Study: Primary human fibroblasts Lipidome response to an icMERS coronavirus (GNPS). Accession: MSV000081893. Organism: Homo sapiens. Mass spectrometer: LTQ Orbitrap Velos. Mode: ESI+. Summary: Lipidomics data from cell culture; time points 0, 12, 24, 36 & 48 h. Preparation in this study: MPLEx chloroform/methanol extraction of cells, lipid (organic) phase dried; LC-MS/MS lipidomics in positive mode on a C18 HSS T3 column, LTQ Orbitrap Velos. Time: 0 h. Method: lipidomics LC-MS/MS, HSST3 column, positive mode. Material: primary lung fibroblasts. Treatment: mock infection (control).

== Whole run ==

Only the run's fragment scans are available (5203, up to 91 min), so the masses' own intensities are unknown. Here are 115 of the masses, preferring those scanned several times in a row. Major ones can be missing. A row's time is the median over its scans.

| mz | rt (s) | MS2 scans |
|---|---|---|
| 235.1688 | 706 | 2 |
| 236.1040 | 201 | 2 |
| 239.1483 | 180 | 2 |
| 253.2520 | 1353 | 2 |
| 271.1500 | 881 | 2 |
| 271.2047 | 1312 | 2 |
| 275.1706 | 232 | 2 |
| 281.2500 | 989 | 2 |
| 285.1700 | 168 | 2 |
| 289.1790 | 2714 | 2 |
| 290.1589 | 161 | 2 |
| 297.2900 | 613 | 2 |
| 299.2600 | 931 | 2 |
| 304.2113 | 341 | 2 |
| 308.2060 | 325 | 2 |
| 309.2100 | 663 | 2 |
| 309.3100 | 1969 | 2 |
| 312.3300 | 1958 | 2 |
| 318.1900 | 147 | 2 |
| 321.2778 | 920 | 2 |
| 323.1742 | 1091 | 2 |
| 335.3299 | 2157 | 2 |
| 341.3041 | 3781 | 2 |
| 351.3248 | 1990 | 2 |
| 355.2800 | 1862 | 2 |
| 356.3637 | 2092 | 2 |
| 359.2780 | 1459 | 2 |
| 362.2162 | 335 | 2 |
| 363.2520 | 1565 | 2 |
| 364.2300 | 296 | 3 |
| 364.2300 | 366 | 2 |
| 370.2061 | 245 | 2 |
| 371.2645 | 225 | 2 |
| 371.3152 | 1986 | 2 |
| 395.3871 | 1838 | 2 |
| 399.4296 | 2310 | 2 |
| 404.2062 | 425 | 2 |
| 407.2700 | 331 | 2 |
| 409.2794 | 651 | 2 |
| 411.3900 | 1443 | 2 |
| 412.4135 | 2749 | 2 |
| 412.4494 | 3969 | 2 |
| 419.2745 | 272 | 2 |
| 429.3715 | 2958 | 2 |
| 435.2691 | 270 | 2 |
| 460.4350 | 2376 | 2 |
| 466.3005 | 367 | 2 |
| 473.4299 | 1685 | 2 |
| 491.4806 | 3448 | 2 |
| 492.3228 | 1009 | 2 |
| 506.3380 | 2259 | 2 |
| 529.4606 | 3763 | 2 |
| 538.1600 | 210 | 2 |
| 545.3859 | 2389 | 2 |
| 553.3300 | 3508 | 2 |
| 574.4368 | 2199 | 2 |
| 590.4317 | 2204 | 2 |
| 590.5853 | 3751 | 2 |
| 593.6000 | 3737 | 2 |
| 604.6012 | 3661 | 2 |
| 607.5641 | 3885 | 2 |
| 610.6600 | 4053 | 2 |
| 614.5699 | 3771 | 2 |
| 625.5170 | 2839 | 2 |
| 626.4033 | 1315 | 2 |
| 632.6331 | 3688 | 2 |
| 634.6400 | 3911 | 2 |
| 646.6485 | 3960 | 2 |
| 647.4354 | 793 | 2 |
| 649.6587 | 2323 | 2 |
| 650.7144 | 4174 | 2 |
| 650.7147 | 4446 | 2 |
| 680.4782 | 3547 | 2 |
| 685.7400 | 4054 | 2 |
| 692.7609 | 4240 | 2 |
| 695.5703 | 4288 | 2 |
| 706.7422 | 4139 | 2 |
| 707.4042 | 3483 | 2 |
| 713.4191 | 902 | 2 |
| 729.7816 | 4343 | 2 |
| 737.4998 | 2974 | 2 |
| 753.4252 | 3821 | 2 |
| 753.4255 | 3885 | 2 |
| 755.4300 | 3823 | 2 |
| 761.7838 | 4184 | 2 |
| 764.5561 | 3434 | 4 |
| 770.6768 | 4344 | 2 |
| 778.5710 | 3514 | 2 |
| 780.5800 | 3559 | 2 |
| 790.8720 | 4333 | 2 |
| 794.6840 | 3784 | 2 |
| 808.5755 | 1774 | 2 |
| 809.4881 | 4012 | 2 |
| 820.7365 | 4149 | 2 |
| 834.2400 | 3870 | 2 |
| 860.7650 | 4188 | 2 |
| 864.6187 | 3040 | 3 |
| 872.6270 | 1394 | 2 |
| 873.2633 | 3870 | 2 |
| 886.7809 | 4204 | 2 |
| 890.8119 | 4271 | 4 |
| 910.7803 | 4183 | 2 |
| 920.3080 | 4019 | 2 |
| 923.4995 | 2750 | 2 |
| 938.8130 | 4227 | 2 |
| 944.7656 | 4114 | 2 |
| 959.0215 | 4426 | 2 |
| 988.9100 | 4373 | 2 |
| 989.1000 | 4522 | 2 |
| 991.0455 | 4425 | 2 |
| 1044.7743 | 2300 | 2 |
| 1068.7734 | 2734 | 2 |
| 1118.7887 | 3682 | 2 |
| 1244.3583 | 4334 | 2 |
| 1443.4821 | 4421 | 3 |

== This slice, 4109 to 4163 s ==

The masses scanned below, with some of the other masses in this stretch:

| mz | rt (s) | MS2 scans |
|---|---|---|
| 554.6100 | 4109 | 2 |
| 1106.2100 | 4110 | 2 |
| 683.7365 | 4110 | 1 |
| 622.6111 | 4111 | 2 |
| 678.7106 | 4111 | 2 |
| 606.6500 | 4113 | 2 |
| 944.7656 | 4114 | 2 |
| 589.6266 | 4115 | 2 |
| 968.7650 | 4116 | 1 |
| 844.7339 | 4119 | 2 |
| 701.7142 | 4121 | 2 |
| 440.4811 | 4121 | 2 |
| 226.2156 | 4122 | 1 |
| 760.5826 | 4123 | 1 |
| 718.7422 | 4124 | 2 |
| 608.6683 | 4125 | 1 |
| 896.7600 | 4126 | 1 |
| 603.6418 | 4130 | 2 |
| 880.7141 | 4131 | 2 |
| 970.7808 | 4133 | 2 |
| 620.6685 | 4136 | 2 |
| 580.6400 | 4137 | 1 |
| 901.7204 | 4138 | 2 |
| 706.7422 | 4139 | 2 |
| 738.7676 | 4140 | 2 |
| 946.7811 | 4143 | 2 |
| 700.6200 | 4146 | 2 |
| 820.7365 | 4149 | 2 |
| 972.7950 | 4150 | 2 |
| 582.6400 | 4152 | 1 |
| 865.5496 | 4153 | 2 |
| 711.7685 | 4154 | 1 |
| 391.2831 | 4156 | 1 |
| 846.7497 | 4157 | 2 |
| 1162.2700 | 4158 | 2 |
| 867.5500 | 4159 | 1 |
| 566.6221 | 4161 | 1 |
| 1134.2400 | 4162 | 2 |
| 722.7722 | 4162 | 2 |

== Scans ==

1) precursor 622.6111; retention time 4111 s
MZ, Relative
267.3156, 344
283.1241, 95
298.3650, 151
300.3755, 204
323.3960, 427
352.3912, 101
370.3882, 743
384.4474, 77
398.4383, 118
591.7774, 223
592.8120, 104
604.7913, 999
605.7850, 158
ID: Tentative composition C40H80NO3+. A better scan would help confirm this.

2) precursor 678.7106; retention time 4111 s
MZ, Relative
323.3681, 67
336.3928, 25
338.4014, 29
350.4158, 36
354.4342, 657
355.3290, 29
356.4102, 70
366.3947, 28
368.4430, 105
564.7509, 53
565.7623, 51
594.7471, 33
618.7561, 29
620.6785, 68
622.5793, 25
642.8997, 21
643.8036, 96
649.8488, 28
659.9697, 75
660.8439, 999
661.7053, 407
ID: Composition C45H92NO2+; not identified further. A better scan would help confirm this.

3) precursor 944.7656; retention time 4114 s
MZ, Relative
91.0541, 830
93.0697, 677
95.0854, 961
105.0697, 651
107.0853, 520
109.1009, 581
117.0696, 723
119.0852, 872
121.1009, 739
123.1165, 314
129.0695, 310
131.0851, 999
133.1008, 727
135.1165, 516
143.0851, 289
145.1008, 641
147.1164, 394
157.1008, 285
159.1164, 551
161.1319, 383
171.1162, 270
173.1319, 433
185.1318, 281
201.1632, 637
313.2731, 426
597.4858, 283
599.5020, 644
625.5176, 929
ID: Ion C61H102NO6+, likely [M+NH4]+ of C61H98O6; structure open. Likely class: Glycerolipids.
Peaks:
  91.0541: C7H7+
  93.0697: C7H9+
  95.0854: C7H11+
  105.0697: C8H9+
  107.0853: C8H11+
  109.1009: C8H13+
  117.0696: C9H9+
  119.0852: C9H11+
  121.1009: C9H13+
  123.1165: C9H15+
  129.0695: C10H9+
  131.0851: C10H11+
  133.1008: C10H13+
  135.1165: C10H15+
  143.0851: C11H11+
  145.1008: C11H13+
  147.1164: C11H15+
  157.1008: C12H13+
  159.1164: C12H15+
  161.1319: C12H17+
  171.1162: C13H15+
  173.1319: C13H17+
  185.1318: C14H17+
  201.1632: C15H21+
  313.2731: C19H37O3+
  597.4858: C39H65O4+
  599.5020: C39H67O4+
  625.5176: C41H69O4+

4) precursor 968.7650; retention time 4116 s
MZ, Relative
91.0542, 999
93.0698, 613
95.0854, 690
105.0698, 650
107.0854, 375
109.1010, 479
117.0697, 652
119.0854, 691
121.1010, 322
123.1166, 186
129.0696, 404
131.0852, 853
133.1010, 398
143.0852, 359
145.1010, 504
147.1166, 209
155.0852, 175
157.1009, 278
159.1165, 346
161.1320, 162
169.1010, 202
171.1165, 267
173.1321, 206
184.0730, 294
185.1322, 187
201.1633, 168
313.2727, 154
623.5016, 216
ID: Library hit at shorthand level: TG 60:12 | C63H98O6 | [M+NH4]+. Compound class: triacylglycerol.
Peaks:
  91.0542: C7H7+
  93.0698: C7H9+
  95.0854: C7H11+
  105.0698: C8H9+
  107.0854: C8H11+
  109.1010: C8H13+
  117.0697: C9H9+
  119.0854: C9H11+
  121.1010: C9H13+
  123.1166: C9H15+
  129.0696: C10H9+
  131.0852: C10H11+
  133.1010: C10H13+
  143.0852: C11H11+
  145.1010: C11H13+
  147.1166: C11H15+
  155.0852: C12H11+
  157.1009: C12H13+
  159.1165: C12H15+
  161.1320: C12H17+
  169.1010: C13H13+
  171.1165: C13H15+
  173.1321: C13H17+
  185.1322: C14H17+
  201.1633: C15H21+
  313.2727: C19H37O3+
  623.5016: C41H67O4+

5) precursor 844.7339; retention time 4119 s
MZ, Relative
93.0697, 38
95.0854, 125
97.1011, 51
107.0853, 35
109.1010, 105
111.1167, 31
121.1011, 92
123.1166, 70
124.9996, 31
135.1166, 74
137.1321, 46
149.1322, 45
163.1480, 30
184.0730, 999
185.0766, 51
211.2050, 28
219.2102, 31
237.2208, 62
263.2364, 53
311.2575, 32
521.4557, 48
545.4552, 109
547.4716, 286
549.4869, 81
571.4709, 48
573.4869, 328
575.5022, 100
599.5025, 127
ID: Lipid: TG 50:4 (C53H94O6, [M+NH4]+). Sum composition; the individual chains are not resolved.
Peaks:
  95.0854: C7H11+
  97.1011: C7H13+
  109.1010: C8H13+
  121.1011: C9H13+
  123.1166: C9H15+
  135.1166: C10H15+
  137.1321: C10H17+
  149.1322: C11H17+
  237.2208: C16H29O+
  263.2364: C18H31O+
  521.4557: C33H61O4+
  545.4552: C35H61O4+
  547.4716: C35H63O4+
  549.4869: C35H65O4+
  571.4709: C37H63O4+
  573.4869: C37H65O4+
  575.5022: C37H67O4+
  599.5025: C39H67O4+

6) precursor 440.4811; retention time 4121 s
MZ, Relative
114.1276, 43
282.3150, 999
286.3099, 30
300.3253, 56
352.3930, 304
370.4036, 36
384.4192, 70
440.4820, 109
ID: Composition C29H62NO+; not identified further.
Peaks:
  114.1276: C7H16N+
  282.3150: C19H40N+ (loss of C10H22O)
  300.3253: C19H42NO+ (loss of C10H20)
  352.3930: C24H50N+ (loss of C5H12O)
  384.4192: C25H54NO+ (loss of C4H8)
  440.4820: C29H62NO+ precursor

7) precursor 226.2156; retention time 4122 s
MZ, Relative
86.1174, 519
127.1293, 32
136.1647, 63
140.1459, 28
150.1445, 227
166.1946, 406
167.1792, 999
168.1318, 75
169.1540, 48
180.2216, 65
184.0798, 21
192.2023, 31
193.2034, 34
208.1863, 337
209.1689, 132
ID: Tentative composition C14H28NO+. Much of the strong signal is not assigned to this ion.

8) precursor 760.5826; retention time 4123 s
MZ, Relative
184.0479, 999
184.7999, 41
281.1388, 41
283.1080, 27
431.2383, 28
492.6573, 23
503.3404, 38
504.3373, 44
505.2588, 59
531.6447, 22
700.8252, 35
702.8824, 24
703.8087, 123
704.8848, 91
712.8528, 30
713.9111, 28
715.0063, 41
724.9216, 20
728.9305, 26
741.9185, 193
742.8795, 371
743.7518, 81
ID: Composition C42H83NO8P+; not identified further. A better scan would help confirm this.

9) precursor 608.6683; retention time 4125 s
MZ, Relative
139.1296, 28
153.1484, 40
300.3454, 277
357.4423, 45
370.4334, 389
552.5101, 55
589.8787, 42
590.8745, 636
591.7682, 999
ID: Tentative composition C41H86NO+. A better scan would help confirm this.

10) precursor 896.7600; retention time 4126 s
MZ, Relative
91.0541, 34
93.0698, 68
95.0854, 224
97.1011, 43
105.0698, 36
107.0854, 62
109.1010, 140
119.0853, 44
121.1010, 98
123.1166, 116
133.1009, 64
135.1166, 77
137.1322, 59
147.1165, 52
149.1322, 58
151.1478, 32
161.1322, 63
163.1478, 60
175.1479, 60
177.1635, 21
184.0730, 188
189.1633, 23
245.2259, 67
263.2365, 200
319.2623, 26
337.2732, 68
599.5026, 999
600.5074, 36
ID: Tentative composition C57H102NO6+.
Peaks:
  93.0698: C7H9+
  95.0854: C7H11+
  97.1011: C7H13+
  107.0854: C8H11+
  109.1010: C8H13+
  119.0853: C9H11+
  121.1010: C9H13+
  123.1166: C9H15+
  133.1009: C10H13+
  135.1166: C10H15+
  137.1322: C10H17+
  147.1165: C11H15+
  149.1322: C11H17+
  161.1322: C12H17+
  163.1478: C12H19+
  175.1479: C13H19+
  245.2259: C18H29+
  263.2365: C18H31O+
  337.2732: C21H37O3+
  599.5026: C39H67O4+

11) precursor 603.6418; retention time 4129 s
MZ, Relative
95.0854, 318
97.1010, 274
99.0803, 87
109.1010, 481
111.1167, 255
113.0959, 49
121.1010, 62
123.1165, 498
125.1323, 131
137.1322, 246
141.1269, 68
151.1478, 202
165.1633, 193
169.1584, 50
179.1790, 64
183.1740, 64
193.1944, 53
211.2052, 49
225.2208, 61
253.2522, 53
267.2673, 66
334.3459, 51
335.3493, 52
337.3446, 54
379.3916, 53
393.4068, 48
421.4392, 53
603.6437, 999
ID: Tentative composition C42H83O+.
Peaks:
  95.0854: C7H11+
  97.1010: C7H13+
  99.0803: C6H11O+
  109.1010: C8H13+
  111.1167: C8H15+
  113.0959: C7H13O+
  121.1010: C9H13+
  123.1165: C9H15+
  125.1323: C9H17+
  137.1322: C10H17+
  141.1269: C9H17O+
  151.1478: C11H19+
  165.1633: C12H21+
  169.1584: C11H21O+
  179.1790: C13H23+
  183.1740: C12H23O+
  193.1944: C14H25+
  211.2052: C14H27O+
  225.2208: C15H29O+
  253.2522: C17H33O+
  267.2673: C18H35O+
  337.3446: C23H45O+
  379.3916: C26H51O+
  393.4068: C27H53O+
  421.4392: C29H57O+ (loss of C13H26)
  603.6437: C42H83O+ precursor

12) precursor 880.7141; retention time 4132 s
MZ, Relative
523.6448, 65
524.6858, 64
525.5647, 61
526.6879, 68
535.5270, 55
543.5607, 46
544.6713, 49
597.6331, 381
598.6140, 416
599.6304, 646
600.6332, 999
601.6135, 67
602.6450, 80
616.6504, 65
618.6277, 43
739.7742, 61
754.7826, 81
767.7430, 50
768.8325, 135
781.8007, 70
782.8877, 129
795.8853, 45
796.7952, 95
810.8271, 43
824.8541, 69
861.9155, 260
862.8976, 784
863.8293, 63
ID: Composition C52H99NO7P+; not identified further. A better scan would help confirm this.

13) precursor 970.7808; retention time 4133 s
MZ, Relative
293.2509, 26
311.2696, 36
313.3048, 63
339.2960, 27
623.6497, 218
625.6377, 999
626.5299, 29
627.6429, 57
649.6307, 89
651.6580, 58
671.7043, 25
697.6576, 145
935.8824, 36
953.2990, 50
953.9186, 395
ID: Tentative composition C63H104NO6+. A better scan would help confirm this.
Peaks:
  623.6497: C45H83+

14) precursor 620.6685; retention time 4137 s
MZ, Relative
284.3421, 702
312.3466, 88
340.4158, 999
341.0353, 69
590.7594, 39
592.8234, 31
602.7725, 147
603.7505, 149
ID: Tentative composition C42H86NO+. A better scan would help confirm this.

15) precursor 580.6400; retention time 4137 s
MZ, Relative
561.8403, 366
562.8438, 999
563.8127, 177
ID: Tentative composition C39H82NO+. A better scan would help confirm this.

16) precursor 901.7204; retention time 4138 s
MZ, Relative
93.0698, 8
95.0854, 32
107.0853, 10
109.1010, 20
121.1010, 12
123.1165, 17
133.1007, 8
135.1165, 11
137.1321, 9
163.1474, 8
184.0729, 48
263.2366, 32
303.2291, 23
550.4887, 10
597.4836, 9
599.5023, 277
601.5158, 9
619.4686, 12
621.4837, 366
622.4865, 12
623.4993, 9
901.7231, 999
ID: Tentative composition C57H98NaO6+.
Peaks:
  95.0854: C7H11+
  109.1010: C8H13+
  123.1165: C9H15+
  263.2366: C18H31O+
  303.2291: C18H32NaO2+
  901.7231: C57H98NaO6+ precursor

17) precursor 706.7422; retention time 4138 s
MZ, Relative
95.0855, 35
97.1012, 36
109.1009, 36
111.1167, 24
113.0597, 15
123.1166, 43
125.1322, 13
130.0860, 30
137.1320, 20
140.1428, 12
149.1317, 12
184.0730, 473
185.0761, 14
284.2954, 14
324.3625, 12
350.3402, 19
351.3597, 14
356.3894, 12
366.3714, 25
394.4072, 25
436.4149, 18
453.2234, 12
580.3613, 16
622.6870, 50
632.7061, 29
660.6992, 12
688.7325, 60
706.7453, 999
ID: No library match. No confident formula. Losses from the precursor: H2O to 688.7325. Low-mass fragments fit 130.0860 C6H12NO2+, 123.1166 C9H15+, 111.1167 C8H15+, 109.1009 C8H13+, 97.1012 C7H13+, 95.0855 C7H11+.

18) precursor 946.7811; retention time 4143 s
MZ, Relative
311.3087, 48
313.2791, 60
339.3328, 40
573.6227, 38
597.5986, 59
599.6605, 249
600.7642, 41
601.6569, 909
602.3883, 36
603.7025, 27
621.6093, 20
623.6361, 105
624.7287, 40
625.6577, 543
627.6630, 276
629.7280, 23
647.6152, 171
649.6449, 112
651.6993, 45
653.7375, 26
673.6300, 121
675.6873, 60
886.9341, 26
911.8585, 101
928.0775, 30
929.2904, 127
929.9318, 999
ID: Tentative composition C61H104NO6+.

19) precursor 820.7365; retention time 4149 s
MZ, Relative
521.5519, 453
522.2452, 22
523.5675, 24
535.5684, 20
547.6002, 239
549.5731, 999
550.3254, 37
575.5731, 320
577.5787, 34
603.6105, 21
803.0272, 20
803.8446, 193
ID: Composition C51H98NO6+; not identified further. A better scan would help confirm this.

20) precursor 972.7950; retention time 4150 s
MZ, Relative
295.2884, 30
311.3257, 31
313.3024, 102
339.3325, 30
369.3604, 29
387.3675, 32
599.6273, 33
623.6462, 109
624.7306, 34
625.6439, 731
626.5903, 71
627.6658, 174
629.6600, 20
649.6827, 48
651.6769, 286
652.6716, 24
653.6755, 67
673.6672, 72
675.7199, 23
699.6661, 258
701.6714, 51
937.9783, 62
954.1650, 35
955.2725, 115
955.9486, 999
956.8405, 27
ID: Tentative composition C63H106NO6+. A better scan would help confirm this.

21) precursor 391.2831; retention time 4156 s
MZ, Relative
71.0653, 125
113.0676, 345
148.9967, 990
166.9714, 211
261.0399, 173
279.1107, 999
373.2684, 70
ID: Tentative composition C24H39O4+. Much of the strong signal is not assigned to this ion.

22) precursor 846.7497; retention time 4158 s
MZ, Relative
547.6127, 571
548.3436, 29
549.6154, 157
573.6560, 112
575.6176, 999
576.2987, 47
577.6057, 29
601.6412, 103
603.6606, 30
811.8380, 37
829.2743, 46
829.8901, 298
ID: Composition C53H100NO6+; not identified further. A better scan would help confirm this.

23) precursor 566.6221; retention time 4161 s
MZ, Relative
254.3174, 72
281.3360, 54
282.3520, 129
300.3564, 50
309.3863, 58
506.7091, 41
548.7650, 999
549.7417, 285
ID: Tentative composition C38H80NO+. A better scan would help confirm this.

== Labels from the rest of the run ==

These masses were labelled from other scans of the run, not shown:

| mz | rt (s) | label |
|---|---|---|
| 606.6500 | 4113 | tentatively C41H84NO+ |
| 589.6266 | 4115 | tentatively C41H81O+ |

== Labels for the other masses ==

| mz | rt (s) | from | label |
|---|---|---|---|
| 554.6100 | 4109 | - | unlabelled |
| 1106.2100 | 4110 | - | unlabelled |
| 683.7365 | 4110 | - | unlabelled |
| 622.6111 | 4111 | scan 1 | tentatively C40H80NO3+ |
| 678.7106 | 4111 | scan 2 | probably C45H92NO2+ |
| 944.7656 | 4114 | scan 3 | probably C61H98O6 [M+NH4]+ |
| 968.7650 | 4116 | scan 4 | putatively TG 60:12, C63H98O6 [M+NH4]+ |
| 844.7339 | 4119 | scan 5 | TG 50:4, C53H94O6 [M+NH4]+ |
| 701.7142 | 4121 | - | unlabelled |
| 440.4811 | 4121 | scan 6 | C29H62NO+ |
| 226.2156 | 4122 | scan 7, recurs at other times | tentatively C14H28NO+ (the spectrum may be mixed) (perhaps background, or a peak's tail) |
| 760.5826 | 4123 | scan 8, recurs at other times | probably C42H83NO8P+ (perhaps background, or a peak's tail) |
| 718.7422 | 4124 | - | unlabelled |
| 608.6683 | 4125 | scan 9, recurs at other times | tentatively C41H86NO+ (perhaps background, or a peak's tail) |
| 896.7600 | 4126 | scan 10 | tentatively C57H102NO6+ |
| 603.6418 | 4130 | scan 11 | tentatively C42H83O+ |
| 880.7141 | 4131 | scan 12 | probably C52H99NO7P+ |
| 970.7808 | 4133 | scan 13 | tentatively C63H104NO6+ |
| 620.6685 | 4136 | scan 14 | tentatively C42H86NO+ |
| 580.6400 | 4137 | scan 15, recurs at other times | tentatively C39H82NO+ (perhaps background, or a peak's tail) |
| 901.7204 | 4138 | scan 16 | tentatively C57H98NaO6+ |
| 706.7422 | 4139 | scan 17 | unlabelled |
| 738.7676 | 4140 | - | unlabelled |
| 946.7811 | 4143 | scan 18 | tentatively C61H104NO6+ |
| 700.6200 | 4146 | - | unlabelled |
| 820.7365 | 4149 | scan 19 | probably C51H98NO6+ |
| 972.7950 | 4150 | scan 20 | tentatively C63H106NO6+ |
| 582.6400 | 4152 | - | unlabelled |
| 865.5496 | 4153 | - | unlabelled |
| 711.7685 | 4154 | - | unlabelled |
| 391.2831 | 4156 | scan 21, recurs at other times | tentatively C24H39O4+ (the spectrum may be mixed) (perhaps background, or a peak's tail) |
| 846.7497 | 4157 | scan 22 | probably C53H100NO6+ |
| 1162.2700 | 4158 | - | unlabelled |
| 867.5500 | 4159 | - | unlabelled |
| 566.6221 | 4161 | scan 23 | tentatively C38H80NO+ |
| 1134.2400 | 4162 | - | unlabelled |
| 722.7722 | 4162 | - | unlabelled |